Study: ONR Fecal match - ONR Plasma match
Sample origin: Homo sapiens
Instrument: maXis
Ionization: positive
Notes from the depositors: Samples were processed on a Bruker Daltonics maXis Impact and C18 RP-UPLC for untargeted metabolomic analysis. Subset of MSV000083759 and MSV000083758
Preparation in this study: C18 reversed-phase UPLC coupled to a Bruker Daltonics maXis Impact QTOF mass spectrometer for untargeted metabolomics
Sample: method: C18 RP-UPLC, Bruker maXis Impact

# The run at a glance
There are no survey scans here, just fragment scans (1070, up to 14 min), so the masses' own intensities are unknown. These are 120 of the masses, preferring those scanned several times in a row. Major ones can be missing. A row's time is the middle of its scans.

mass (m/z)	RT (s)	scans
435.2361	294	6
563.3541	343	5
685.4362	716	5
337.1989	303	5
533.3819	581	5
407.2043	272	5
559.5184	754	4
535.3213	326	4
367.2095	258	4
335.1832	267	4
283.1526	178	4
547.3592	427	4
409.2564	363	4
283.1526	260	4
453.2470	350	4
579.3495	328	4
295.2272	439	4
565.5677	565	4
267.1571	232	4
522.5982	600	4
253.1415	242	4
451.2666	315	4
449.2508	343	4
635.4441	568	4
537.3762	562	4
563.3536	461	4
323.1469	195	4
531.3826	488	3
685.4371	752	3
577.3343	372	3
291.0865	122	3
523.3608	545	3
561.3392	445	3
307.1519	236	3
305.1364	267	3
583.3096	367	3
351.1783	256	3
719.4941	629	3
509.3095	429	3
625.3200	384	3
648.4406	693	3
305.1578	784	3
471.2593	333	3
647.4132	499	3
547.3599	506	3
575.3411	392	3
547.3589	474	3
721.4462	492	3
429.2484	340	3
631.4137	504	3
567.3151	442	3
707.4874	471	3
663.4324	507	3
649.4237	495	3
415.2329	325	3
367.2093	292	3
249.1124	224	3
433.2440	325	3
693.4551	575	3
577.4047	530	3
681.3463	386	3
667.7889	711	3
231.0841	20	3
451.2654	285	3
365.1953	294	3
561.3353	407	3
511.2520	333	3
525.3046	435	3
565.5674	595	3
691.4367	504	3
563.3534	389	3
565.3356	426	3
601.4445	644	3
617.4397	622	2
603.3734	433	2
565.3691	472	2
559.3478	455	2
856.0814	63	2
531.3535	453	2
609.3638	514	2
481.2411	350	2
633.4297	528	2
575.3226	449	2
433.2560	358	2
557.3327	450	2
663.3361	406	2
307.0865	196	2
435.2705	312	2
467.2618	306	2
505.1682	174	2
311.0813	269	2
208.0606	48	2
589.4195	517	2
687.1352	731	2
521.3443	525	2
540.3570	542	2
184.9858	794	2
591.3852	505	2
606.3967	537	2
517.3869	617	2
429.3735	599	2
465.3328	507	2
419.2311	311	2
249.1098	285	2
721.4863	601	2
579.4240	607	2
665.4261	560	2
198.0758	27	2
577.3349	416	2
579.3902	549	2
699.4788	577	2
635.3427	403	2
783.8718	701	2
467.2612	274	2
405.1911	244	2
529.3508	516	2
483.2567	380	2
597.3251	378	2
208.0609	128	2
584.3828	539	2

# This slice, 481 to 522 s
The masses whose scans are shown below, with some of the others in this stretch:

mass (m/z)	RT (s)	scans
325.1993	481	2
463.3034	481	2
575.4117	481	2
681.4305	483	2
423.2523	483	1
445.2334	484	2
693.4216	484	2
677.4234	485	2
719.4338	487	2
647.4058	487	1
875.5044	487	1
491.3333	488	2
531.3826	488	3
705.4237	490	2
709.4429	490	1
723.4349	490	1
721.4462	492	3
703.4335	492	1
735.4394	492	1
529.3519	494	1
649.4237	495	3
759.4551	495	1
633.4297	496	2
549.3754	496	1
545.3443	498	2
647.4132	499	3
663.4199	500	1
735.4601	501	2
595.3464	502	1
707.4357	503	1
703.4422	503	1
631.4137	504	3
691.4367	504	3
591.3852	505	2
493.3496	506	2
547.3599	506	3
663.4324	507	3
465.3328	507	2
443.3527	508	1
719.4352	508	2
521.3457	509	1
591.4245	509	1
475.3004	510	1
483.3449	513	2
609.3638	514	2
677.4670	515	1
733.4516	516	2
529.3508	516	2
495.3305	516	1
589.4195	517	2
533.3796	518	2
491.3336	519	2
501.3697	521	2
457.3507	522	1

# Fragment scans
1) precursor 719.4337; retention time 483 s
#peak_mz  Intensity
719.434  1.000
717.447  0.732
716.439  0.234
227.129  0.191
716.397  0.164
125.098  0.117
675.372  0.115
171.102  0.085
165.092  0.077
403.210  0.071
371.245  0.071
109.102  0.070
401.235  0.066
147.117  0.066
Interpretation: Fragments with one fitting formula: 147.117 C11H15+, 109.102 C8H13+.

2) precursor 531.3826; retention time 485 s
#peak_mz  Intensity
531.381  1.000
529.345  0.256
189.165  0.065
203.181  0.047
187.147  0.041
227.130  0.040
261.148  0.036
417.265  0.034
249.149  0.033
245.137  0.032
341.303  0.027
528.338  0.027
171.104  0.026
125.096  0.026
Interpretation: Not annotated.

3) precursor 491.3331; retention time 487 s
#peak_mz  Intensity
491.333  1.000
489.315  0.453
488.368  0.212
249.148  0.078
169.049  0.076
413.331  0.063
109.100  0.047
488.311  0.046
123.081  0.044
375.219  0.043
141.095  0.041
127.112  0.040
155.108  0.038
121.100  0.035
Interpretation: Fragments with one fitting formula: 127.112 C8H15O+, 123.081 C8H11O+.

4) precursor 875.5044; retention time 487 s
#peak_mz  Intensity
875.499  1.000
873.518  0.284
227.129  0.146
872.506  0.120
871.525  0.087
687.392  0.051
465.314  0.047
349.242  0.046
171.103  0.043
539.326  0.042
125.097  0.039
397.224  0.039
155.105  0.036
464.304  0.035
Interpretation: Unknown.

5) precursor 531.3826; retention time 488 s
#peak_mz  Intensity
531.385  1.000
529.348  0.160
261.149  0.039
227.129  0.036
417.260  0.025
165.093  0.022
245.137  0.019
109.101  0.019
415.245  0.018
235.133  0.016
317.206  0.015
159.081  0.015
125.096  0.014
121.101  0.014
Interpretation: Fragments with one fitting formula: 121.101 C9H13+, 109.101 C8H13+.

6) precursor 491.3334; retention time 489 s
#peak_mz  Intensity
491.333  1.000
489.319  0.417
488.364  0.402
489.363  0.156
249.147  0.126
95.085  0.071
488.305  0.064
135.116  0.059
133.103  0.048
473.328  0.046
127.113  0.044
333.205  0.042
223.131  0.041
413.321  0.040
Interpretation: Fragments with one fitting formula: 95.085 C7H11+.

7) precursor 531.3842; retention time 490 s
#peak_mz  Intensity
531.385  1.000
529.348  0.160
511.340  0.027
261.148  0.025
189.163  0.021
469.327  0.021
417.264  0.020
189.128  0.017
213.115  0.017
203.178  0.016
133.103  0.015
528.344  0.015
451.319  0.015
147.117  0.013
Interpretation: Fragments with one fitting formula: 147.117 C11H15+.

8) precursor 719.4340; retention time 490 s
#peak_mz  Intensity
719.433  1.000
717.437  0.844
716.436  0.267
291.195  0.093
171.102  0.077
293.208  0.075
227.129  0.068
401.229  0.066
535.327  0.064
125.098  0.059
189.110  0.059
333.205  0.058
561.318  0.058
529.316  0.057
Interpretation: Fragments with one fitting formula: 171.102 C9H15O3+.

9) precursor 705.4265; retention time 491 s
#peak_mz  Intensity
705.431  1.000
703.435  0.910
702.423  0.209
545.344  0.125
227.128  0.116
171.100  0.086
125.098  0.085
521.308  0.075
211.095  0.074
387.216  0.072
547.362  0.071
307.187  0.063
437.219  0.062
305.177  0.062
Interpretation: Unassigned.

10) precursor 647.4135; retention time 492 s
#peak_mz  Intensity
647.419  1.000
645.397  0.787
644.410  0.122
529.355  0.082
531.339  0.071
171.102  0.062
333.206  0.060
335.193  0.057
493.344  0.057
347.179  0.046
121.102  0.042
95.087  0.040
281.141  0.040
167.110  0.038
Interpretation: Fragments with one fitting formula: 171.102 C9H15O3+, 121.102 C9H13+.

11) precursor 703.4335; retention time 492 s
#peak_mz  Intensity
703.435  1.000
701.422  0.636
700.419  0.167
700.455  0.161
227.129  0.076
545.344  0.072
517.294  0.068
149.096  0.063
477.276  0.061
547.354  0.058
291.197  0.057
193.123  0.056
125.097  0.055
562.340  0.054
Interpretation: Fragments with one fitting formula: 149.096 C10H13O+.

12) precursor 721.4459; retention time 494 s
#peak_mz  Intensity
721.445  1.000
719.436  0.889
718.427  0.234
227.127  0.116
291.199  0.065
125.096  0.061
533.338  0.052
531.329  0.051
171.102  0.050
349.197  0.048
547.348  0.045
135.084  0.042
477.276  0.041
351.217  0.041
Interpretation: Fragments with one fitting formula: 171.102 C9H15O3+.

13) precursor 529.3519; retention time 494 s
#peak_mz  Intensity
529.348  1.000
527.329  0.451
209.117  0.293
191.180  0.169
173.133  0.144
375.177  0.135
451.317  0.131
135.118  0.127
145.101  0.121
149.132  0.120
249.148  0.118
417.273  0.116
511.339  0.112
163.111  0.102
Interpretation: Fragments with one fitting formula: 173.133 C13H17+, 145.101 C11H13+.

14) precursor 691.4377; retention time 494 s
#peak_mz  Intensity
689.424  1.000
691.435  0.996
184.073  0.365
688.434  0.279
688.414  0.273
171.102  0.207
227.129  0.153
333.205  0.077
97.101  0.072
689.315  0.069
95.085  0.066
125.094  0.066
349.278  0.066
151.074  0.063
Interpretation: Fragments with one fitting formula: 171.102 C9H15O3+.

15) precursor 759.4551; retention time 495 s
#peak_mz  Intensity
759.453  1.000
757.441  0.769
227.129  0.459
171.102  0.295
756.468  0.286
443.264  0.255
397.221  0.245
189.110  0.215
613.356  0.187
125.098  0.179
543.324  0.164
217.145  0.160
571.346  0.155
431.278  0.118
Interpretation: Fragments with one fitting formula: 171.102 C9H15O3+.

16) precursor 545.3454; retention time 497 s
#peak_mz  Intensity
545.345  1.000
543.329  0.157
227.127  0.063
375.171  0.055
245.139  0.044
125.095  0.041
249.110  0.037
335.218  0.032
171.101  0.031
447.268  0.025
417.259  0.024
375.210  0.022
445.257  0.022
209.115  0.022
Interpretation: Ion formula probably C30H50NaO7+.

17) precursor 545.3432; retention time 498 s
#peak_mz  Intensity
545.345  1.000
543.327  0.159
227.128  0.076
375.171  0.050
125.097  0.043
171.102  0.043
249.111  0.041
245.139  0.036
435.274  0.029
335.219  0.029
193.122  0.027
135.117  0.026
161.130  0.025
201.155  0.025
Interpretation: Fragments with one fitting formula: 171.102 C9H15O3+, 135.117 C10H15+.

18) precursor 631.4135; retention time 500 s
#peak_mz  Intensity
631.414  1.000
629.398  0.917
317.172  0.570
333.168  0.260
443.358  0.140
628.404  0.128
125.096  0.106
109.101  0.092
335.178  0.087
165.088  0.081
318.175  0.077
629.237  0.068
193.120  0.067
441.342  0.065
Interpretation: Fragments with one fitting formula: 109.101 C8H13+.

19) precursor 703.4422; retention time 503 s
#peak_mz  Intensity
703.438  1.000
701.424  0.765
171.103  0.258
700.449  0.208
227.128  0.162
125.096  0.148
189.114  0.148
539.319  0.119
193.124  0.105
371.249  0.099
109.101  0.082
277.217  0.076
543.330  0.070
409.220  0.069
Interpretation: Fragments with one fitting formula: 109.101 C8H13+.

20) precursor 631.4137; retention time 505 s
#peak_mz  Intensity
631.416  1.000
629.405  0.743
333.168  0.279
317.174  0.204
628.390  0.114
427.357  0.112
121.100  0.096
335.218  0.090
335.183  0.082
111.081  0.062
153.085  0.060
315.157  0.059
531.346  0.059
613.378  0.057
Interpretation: Fragments with one fitting formula: 111.081 C7H11O+.

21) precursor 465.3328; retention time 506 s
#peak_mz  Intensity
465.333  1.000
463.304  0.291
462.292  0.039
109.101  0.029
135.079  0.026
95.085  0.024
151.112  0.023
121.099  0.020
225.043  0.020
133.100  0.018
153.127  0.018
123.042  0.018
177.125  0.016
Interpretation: Ion formula probably C29H46NaO3+. This ion alone may not settle the call.

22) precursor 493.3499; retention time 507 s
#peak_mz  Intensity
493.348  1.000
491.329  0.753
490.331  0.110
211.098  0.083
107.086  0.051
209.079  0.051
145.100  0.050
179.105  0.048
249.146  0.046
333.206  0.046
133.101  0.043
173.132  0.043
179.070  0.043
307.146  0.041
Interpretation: Fragments with one fitting formula: 133.101 C10H13+, 107.086 C8H11+.

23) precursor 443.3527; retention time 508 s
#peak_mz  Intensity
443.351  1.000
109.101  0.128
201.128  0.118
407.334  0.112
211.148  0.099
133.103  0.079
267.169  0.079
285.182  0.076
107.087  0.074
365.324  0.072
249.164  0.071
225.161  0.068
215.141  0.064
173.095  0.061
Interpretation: Ion formula probably C29H47O3+.

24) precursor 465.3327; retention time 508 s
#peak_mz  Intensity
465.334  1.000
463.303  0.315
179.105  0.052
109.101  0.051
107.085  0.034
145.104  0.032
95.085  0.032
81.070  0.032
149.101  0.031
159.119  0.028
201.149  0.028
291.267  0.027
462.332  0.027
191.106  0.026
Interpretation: Ion formula probably C29H46NaO3+. This ion alone may not settle the call.

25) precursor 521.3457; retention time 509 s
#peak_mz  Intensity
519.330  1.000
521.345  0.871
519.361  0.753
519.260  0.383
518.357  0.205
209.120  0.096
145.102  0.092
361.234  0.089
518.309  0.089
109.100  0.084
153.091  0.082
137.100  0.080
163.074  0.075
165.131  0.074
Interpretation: Ion formula probably C28H50NaO7+.

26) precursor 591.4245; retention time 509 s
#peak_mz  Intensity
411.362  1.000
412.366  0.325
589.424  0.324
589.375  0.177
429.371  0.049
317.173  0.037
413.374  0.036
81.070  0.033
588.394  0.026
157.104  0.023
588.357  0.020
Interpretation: C35H59O7+; most likely C35H58O7 as [M+H]+. No structure assigned. (p = 0.92).
Structure candidates for C35H58O7 [M+H]+, most likely first: CCC(CCC(C)C1CCC2C3C(=O)C=C4CC(OC5OC(CO)C(O)C(O)C5O)CCC4(C)C3CCC12C)C(C)C, p=47% | none of these, p=53%
Fragment ions: m/z 411.362 C29H47O+ (loss of C6H12O6)

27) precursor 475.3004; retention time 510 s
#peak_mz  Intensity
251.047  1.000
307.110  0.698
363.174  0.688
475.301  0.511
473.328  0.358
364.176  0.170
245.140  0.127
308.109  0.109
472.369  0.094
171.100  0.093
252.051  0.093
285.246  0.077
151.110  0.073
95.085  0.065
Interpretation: Not annotated.

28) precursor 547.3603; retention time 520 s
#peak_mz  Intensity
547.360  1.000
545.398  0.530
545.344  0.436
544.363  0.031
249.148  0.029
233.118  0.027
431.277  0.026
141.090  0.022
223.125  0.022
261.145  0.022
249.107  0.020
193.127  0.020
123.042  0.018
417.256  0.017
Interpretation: Ion formula probably C30H52NaO7+. This ion alone may not settle the call.

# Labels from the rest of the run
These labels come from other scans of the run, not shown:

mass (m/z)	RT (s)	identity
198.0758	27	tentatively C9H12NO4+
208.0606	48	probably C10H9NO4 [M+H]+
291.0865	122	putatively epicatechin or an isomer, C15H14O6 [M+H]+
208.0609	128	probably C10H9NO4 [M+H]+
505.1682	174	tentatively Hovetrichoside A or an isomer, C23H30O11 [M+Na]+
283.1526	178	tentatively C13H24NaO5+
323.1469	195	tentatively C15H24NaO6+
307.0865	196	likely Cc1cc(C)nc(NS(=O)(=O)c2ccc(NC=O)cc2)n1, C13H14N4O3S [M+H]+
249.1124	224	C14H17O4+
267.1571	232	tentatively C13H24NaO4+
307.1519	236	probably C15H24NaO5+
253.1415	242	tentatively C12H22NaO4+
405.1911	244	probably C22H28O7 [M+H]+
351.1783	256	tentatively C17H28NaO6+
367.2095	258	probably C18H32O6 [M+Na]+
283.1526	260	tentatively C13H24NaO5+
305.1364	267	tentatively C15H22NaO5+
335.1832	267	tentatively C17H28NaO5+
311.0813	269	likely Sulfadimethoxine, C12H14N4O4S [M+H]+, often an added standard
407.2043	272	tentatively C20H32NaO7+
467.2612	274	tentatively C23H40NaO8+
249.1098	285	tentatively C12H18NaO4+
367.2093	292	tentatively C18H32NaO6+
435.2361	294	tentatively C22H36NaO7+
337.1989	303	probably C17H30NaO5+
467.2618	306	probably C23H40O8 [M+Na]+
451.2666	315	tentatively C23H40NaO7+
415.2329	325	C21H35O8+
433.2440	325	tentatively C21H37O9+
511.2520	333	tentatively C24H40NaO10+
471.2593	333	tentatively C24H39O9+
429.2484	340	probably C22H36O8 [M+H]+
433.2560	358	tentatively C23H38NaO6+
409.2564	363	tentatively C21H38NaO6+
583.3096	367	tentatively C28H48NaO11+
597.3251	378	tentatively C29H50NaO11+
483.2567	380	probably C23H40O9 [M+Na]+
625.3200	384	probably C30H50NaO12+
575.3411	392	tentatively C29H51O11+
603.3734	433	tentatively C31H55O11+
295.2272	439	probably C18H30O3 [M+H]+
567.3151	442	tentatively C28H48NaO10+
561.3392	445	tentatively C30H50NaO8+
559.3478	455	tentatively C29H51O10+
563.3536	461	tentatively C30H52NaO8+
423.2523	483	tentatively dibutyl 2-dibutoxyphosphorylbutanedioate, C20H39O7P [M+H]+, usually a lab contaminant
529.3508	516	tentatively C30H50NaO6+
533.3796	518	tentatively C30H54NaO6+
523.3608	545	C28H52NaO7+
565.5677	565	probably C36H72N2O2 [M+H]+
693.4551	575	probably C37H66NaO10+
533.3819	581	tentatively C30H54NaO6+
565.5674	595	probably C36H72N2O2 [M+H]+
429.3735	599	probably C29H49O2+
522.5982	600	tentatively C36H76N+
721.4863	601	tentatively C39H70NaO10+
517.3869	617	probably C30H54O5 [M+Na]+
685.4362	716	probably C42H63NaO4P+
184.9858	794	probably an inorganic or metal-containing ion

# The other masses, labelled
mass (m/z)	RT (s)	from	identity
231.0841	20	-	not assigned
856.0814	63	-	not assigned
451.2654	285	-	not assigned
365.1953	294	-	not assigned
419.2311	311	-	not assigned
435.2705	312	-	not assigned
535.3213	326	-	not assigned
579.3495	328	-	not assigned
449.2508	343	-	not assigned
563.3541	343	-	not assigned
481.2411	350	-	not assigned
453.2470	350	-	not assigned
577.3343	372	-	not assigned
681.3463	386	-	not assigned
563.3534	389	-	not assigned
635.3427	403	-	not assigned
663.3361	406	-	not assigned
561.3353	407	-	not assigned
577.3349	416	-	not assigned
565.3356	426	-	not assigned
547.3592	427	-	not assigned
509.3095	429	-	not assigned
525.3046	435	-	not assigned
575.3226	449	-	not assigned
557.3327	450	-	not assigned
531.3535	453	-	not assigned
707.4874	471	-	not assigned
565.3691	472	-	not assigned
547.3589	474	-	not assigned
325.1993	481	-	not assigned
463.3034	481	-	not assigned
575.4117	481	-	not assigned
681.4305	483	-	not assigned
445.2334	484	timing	probably [M+Na]+ of the molecule that gives 423.2523 (tentatively dibutyl 2-dibutoxyphosphorylbutanedioate), usually a lab contaminant
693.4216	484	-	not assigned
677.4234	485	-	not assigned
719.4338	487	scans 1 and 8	not assigned
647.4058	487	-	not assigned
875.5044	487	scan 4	not assigned
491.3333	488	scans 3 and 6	not assigned
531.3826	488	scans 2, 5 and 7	not assigned
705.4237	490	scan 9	not assigned
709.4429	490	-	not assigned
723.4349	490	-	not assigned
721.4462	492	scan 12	not assigned
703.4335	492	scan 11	not assigned
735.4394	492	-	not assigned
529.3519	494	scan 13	not assigned
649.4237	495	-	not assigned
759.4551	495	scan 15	not assigned
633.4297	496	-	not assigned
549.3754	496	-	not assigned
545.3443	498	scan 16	tentatively C30H50NaO7+
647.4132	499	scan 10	not assigned
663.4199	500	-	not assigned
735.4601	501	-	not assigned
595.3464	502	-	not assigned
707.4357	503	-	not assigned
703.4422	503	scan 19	not assigned
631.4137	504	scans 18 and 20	not assigned
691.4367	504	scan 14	not assigned
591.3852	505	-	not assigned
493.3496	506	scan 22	not assigned
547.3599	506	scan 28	tentatively C30H52NaO7+
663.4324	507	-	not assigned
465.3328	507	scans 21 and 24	tentatively C29H46NaO3+
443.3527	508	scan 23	tentatively C29H47O3+
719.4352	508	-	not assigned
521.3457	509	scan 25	tentatively C28H50NaO7+
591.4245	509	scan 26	probably C35H58O7 [M+H]+
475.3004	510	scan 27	not assigned
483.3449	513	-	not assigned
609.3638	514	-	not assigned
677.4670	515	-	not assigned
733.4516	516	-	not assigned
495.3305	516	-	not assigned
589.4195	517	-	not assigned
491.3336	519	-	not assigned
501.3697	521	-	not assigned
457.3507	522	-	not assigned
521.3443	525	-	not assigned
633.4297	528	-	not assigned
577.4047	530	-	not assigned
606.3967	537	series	probably an ethoxylated polymer, in a series with steps of C2H4O
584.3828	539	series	probably an ethoxylated polymer, in a series with steps of C2H4O
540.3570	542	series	probably an ethoxylated polymer, in a series with steps of C2H4O
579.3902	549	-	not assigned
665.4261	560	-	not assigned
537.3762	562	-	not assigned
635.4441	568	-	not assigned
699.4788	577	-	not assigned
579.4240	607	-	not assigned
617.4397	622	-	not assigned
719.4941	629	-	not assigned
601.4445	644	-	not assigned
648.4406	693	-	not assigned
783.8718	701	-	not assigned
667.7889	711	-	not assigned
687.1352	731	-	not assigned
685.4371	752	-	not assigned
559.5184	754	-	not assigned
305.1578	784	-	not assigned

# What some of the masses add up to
- At 483 s, 2 masses probably come from one molecule, tentatively dibutyl 2-dibutoxyphosphorylbutanedioate (C20H39O7P), usually a lab contaminant: 423.2523 [M+H]+ and 445.2334 [M+Na]+.